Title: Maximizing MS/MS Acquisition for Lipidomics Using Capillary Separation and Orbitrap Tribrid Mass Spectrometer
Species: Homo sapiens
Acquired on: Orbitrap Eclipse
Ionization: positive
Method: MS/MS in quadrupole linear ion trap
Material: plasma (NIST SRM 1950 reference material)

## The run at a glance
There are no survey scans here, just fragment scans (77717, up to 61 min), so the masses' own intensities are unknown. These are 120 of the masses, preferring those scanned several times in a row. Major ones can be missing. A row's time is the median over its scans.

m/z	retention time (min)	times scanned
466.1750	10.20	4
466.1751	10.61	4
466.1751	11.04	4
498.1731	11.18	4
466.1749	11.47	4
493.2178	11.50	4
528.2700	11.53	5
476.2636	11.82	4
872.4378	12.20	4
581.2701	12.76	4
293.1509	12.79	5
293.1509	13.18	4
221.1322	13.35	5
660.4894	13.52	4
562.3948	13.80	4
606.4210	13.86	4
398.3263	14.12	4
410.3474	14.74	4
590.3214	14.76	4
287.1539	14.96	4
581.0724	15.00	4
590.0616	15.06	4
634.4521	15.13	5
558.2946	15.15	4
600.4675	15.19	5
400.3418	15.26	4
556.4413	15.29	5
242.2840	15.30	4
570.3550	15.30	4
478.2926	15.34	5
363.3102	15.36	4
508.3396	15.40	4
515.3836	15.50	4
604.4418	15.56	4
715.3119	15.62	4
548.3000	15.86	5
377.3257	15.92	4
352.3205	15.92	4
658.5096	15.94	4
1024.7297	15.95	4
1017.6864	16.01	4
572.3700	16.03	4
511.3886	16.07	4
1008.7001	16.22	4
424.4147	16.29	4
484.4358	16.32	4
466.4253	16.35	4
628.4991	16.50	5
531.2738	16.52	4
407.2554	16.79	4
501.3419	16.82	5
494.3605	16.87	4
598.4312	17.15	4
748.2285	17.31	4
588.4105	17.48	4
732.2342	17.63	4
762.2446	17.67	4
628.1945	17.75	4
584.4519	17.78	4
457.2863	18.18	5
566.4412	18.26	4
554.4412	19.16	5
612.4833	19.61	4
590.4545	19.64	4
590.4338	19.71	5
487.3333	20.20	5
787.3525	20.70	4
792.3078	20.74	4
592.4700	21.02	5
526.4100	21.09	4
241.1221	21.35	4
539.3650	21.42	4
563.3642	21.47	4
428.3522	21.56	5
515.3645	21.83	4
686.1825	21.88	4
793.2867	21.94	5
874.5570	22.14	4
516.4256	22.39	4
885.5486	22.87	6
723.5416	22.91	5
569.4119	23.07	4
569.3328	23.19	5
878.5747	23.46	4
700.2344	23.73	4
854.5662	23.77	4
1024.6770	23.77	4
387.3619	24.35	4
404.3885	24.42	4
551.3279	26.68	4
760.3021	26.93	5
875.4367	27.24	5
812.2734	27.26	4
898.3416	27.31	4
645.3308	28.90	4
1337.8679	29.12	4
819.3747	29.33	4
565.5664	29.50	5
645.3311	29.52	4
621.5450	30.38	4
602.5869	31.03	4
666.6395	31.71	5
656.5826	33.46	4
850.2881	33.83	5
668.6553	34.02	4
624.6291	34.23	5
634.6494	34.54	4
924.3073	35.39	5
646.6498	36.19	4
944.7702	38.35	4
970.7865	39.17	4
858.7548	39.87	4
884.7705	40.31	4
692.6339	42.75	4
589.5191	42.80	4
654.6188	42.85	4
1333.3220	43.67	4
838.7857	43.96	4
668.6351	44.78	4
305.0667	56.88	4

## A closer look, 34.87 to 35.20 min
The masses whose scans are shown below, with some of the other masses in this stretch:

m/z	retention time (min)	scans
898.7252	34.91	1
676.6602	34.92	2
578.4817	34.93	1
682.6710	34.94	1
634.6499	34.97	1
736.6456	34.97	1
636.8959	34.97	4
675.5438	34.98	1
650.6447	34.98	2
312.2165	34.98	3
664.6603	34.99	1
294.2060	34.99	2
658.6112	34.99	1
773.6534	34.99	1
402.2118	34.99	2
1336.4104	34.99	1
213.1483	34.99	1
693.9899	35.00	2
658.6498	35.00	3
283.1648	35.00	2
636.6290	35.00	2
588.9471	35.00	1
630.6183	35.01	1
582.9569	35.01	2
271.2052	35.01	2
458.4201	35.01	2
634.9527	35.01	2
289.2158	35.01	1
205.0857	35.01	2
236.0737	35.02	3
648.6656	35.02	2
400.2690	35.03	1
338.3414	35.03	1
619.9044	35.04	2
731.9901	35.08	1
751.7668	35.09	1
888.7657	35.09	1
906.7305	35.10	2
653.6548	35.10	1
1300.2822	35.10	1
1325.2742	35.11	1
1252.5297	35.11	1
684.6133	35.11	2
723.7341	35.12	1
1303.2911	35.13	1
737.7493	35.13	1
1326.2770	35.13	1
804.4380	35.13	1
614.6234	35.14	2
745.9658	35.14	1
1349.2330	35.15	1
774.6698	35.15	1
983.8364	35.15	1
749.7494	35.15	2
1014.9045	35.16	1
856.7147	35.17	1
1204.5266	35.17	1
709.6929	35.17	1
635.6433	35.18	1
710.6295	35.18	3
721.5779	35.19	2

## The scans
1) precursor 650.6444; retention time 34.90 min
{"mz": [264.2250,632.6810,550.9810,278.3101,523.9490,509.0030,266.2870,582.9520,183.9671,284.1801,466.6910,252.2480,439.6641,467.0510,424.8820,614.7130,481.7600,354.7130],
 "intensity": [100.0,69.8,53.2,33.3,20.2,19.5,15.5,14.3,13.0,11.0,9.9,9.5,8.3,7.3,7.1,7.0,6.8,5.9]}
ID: Best ion formula, uncertain: C42H84NO3+. Much of the strong signal is not assigned to this ion.

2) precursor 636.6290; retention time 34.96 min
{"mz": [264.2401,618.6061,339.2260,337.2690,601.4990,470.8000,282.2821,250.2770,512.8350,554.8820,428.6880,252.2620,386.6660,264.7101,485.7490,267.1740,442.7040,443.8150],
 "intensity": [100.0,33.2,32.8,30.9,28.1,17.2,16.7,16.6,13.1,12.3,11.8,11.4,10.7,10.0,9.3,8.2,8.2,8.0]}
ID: Best ion formula, uncertain: C41H82NO3+. Much of the strong signal is not assigned to this ion.

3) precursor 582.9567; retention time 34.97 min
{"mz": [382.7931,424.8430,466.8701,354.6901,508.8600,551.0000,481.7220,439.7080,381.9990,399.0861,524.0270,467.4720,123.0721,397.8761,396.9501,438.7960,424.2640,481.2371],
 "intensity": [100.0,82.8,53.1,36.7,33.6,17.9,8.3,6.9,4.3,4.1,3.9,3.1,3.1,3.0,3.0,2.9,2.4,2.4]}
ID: Likely inorganic or metal-containing ion.

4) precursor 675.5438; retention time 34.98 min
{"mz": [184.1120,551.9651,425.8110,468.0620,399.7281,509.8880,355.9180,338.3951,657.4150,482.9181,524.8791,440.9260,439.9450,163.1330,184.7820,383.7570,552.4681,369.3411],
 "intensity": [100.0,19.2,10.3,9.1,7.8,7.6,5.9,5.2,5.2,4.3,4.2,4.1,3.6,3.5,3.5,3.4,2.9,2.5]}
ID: Best ion formula, uncertain: C37H76N2O6P+.
Fragment ions: 184.1120 = C13H14N+

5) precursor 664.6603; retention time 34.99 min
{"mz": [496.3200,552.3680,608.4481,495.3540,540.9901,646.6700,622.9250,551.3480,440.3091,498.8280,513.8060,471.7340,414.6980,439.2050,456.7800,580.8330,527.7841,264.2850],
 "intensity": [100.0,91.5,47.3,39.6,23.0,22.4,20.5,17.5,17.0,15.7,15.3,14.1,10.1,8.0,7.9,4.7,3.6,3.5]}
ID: Best ion formula, uncertain: C43H86NO3+. Another ion of the same compound would help confirm this. Much of the strong signal is not assigned to this ion.

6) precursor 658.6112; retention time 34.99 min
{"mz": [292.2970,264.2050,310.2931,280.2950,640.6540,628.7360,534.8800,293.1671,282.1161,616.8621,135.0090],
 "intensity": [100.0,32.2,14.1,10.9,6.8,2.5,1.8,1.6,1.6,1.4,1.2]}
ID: A weak lead: Cer 41:1;O2, C41H81NO3, [M+Na]+.
Fragment ions: 292.2970 = C18H39NNa+

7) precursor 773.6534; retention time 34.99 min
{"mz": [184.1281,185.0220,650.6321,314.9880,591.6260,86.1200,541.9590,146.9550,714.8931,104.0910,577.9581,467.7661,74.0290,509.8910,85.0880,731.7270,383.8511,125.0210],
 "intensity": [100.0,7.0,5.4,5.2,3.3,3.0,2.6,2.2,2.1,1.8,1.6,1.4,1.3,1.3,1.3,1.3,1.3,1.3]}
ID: Best ion formula, uncertain: C44H90N2O6P+. A better scan would help confirm this. Much of the strong signal is not assigned to this ion.

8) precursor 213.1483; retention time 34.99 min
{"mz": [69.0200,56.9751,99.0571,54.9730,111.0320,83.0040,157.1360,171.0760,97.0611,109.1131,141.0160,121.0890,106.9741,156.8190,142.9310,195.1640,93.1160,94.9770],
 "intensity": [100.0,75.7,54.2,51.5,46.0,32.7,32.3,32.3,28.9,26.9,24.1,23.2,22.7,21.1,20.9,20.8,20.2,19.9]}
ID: No formula scored well. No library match.

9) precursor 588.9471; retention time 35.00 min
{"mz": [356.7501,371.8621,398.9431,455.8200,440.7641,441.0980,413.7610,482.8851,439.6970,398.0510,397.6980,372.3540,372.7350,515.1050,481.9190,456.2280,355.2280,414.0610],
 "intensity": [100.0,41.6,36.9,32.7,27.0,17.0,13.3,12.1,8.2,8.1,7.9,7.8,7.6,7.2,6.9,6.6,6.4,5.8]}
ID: Likely inorganic or metal-containing ion.

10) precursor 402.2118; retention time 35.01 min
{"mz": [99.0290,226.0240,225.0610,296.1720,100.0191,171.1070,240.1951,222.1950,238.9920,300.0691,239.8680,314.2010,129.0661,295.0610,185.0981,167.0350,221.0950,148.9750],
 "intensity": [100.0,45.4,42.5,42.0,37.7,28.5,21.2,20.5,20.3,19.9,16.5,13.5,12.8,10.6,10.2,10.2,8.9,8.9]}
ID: Likely siloxane background ion. A better scan would help confirm this.

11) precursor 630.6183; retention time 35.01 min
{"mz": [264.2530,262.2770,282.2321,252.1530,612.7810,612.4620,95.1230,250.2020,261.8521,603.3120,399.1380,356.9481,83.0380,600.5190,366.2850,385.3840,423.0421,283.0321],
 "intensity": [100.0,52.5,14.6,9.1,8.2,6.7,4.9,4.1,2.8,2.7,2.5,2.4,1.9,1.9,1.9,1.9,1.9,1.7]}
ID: Best ion formula, uncertain: C42H80NO2+. A better scan would help confirm this. Much of the strong signal is not assigned to this ion.

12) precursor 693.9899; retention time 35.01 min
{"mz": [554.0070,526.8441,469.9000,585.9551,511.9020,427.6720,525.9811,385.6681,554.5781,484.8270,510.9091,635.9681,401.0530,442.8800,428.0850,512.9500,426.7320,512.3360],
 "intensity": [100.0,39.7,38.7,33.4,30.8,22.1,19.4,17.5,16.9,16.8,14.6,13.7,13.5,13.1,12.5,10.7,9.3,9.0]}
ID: Likely inorganic or metal-containing ion.

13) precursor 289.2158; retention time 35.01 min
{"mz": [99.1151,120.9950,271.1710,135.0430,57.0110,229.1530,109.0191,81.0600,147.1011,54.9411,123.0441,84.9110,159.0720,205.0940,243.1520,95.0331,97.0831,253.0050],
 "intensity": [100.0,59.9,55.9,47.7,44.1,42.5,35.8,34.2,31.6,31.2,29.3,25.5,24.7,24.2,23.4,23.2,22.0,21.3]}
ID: No formula scored well. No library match.

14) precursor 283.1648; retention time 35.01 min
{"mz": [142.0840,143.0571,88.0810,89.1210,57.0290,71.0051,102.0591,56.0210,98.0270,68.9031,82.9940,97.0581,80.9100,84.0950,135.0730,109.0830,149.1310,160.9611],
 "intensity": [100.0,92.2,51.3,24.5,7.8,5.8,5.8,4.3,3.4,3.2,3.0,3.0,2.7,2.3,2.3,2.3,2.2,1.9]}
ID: Best ion formula, uncertain: C14H23N2O4+. A better scan would help confirm this. Much of the strong signal is not assigned to this ion.

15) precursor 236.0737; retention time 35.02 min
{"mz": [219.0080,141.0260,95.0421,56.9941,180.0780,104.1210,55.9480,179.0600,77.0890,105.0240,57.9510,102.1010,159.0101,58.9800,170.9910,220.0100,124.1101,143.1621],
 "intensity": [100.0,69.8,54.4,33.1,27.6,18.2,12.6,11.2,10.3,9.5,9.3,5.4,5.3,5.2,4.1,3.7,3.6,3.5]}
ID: Best ion formula, uncertain: C12H14NO2S+. A better scan would help confirm this. Much of the strong signal is not assigned to this ion.

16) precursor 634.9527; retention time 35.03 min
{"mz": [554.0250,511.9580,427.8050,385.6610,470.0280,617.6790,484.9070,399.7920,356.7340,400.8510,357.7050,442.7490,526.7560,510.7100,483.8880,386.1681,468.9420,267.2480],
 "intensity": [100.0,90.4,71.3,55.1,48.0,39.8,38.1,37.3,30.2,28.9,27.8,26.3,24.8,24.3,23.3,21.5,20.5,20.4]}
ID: Likely inorganic or metal-containing ion.

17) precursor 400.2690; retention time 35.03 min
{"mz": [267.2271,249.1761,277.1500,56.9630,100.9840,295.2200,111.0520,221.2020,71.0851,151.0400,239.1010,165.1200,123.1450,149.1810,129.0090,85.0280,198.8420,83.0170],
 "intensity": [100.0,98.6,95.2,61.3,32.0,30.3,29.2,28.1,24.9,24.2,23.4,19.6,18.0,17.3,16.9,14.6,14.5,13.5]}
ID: Best ion formula, uncertain: C21H38NO6+. Much of the strong signal is not assigned to this ion.

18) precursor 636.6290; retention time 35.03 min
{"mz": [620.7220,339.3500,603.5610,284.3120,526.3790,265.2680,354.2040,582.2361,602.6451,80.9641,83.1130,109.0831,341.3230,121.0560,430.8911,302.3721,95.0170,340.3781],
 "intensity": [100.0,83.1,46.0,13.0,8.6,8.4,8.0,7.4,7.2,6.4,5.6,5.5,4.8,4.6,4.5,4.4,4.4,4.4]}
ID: Best ion formula, uncertain: C41H82NO3+. Much of the strong signal is not assigned to this ion.

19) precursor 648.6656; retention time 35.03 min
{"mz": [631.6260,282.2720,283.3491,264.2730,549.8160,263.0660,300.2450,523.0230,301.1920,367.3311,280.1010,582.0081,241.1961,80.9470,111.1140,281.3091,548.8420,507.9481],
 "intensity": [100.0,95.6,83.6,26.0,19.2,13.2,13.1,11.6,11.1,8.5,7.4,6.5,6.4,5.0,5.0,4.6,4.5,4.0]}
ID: Best ion formula, uncertain: C43H86NO2+. Much of the strong signal is not assigned to this ion.

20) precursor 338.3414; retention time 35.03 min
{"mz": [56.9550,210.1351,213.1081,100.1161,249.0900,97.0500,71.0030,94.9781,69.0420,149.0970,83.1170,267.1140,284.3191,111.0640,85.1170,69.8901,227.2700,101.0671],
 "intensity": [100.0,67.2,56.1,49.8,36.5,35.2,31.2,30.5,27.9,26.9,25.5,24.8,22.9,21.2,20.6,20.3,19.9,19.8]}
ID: No formula scored well. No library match.

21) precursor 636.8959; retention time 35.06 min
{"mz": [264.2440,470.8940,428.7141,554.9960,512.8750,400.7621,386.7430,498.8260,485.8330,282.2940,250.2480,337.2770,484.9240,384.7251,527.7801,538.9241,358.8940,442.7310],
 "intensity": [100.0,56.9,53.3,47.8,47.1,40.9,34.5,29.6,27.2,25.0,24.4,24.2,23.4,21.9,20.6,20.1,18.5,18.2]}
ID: Likely inorganic or metal-containing ion.

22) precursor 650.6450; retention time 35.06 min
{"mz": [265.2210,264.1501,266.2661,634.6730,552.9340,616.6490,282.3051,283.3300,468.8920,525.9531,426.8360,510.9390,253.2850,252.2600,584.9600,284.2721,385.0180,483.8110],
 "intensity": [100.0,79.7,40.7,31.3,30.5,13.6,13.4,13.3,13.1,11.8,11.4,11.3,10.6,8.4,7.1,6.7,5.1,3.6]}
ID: Best ion formula, uncertain: C42H84NO3+. A better scan would help confirm this. Much of the strong signal is not assigned to this ion.

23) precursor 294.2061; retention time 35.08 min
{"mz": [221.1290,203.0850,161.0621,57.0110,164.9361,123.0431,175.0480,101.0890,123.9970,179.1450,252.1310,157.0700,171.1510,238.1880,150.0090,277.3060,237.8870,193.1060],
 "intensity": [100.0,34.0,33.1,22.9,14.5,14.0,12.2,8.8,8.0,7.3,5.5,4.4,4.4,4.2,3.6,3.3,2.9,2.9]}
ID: Best ion formula, uncertain: C17H28NO3+. Much of the strong signal is not assigned to this ion.

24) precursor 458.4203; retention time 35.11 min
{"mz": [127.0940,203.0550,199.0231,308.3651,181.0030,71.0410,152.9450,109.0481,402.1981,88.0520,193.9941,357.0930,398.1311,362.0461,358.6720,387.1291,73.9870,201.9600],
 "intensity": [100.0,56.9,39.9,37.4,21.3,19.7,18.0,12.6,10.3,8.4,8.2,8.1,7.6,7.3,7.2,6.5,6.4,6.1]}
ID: Best ion formula, uncertain: C27H56NO4+. A better scan would help confirm this. Much of the strong signal is not assigned to this ion.

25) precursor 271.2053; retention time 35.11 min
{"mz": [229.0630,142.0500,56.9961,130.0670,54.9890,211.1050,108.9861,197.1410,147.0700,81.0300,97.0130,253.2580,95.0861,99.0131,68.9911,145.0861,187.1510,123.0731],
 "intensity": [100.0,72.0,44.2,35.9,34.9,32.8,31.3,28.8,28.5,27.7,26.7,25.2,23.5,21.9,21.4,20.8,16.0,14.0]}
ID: No formula scored well. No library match.

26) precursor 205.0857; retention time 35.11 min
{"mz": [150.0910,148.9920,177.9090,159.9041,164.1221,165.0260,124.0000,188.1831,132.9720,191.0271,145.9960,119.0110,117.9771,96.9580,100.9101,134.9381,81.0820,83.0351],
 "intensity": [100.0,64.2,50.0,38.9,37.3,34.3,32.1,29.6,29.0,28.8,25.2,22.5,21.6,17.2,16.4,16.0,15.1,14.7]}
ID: No formula scored well. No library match.

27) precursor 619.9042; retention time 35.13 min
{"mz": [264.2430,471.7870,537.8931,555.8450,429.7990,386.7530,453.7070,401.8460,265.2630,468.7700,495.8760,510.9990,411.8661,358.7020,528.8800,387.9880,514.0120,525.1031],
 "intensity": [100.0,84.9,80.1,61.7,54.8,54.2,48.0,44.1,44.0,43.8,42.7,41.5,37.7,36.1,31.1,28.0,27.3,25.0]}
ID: Likely inorganic or metal-containing ion.

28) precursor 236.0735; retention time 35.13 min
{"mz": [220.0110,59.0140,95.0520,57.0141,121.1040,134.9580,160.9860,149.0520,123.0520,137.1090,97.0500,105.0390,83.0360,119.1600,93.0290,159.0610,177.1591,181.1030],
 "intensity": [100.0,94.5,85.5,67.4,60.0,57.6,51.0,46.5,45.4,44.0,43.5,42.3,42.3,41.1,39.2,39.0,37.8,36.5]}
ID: Best ion formula, uncertain: C12H14NO2S+. A better scan would help confirm this. Much of the strong signal is not assigned to this ion.

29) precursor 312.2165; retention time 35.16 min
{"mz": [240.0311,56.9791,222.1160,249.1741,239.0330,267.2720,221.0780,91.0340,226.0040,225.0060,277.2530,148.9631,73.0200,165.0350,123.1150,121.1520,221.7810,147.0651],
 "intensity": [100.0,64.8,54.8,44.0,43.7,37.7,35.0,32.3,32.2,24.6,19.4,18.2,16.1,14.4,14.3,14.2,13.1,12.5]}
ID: No formula scored well. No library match.

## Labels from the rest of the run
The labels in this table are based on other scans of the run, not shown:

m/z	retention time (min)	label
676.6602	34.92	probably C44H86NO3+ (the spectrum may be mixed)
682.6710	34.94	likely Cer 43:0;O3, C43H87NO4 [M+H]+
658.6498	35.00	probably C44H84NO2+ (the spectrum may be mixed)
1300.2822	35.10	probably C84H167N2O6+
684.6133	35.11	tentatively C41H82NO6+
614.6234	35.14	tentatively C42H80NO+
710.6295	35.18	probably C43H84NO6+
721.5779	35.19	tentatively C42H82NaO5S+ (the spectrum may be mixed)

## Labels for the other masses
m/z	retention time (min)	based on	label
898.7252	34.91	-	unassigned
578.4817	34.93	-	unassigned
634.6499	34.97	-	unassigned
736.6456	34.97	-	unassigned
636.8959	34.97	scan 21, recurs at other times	probably an inorganic or metal-containing ion (perhaps background, or a peak's tail)
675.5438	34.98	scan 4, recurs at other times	tentatively C37H76N2O6P+ (perhaps background, or a peak's tail)
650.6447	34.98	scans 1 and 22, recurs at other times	tentatively C42H84NO3+ (the spectrum may be mixed) (perhaps background, or a peak's tail)
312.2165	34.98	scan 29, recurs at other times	unassigned (perhaps background, or a peak's tail)
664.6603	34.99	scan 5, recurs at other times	tentatively C43H86NO3+ (the spectrum may be mixed) (perhaps background, or a peak's tail)
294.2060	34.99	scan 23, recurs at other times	tentatively C17H28NO3+ (the spectrum may be mixed) (perhaps background, or a peak's tail)
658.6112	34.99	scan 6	tentatively Cer 41:1;O2, C41H81NO3 [M+Na]+
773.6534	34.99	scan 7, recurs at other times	tentatively C44H90N2O6P+ (the spectrum may be mixed) (perhaps background, or a peak's tail)
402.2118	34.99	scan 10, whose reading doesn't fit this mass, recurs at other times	unassigned (perhaps background, or a peak's tail)
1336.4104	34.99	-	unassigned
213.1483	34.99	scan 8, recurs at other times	unassigned (perhaps background, or a peak's tail)
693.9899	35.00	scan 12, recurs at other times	probably an inorganic or metal-containing ion (perhaps background, or a peak's tail)
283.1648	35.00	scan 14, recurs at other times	tentatively C14H23N2O4+ (the spectrum may be mixed) (perhaps background, or a peak's tail)
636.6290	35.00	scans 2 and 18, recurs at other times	tentatively C41H82NO3+ (the spectrum may be mixed) (perhaps background, or a peak's tail)
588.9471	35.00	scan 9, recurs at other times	probably an inorganic or metal-containing ion (perhaps background, or a peak's tail)
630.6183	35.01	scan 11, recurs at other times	tentatively C42H80NO2+ (the spectrum may be mixed) (perhaps background, or a peak's tail)
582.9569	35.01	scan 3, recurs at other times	probably an inorganic or metal-containing ion (perhaps background, or a peak's tail)
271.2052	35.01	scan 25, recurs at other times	unassigned (perhaps background, or a peak's tail)
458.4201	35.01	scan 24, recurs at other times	tentatively C27H56NO4+ (the spectrum may be mixed) (perhaps background, or a peak's tail)
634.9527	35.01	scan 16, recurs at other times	probably an inorganic or metal-containing ion (perhaps background, or a peak's tail)
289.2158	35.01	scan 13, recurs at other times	unassigned (perhaps background, or a peak's tail)
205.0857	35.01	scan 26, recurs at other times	unassigned (perhaps background, or a peak's tail)
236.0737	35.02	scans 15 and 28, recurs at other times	tentatively C12H14NO2S+ (the spectrum may be mixed) (perhaps background, or a peak's tail)
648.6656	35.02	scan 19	tentatively C43H86NO2+ (the spectrum may be mixed)
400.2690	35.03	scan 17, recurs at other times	tentatively C21H38NO6+ (the spectrum may be mixed) (perhaps background, or a peak's tail)
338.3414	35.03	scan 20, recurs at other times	unassigned (perhaps background, or a peak's tail)
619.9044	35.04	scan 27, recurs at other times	probably an inorganic or metal-containing ion (perhaps background, or a peak's tail)
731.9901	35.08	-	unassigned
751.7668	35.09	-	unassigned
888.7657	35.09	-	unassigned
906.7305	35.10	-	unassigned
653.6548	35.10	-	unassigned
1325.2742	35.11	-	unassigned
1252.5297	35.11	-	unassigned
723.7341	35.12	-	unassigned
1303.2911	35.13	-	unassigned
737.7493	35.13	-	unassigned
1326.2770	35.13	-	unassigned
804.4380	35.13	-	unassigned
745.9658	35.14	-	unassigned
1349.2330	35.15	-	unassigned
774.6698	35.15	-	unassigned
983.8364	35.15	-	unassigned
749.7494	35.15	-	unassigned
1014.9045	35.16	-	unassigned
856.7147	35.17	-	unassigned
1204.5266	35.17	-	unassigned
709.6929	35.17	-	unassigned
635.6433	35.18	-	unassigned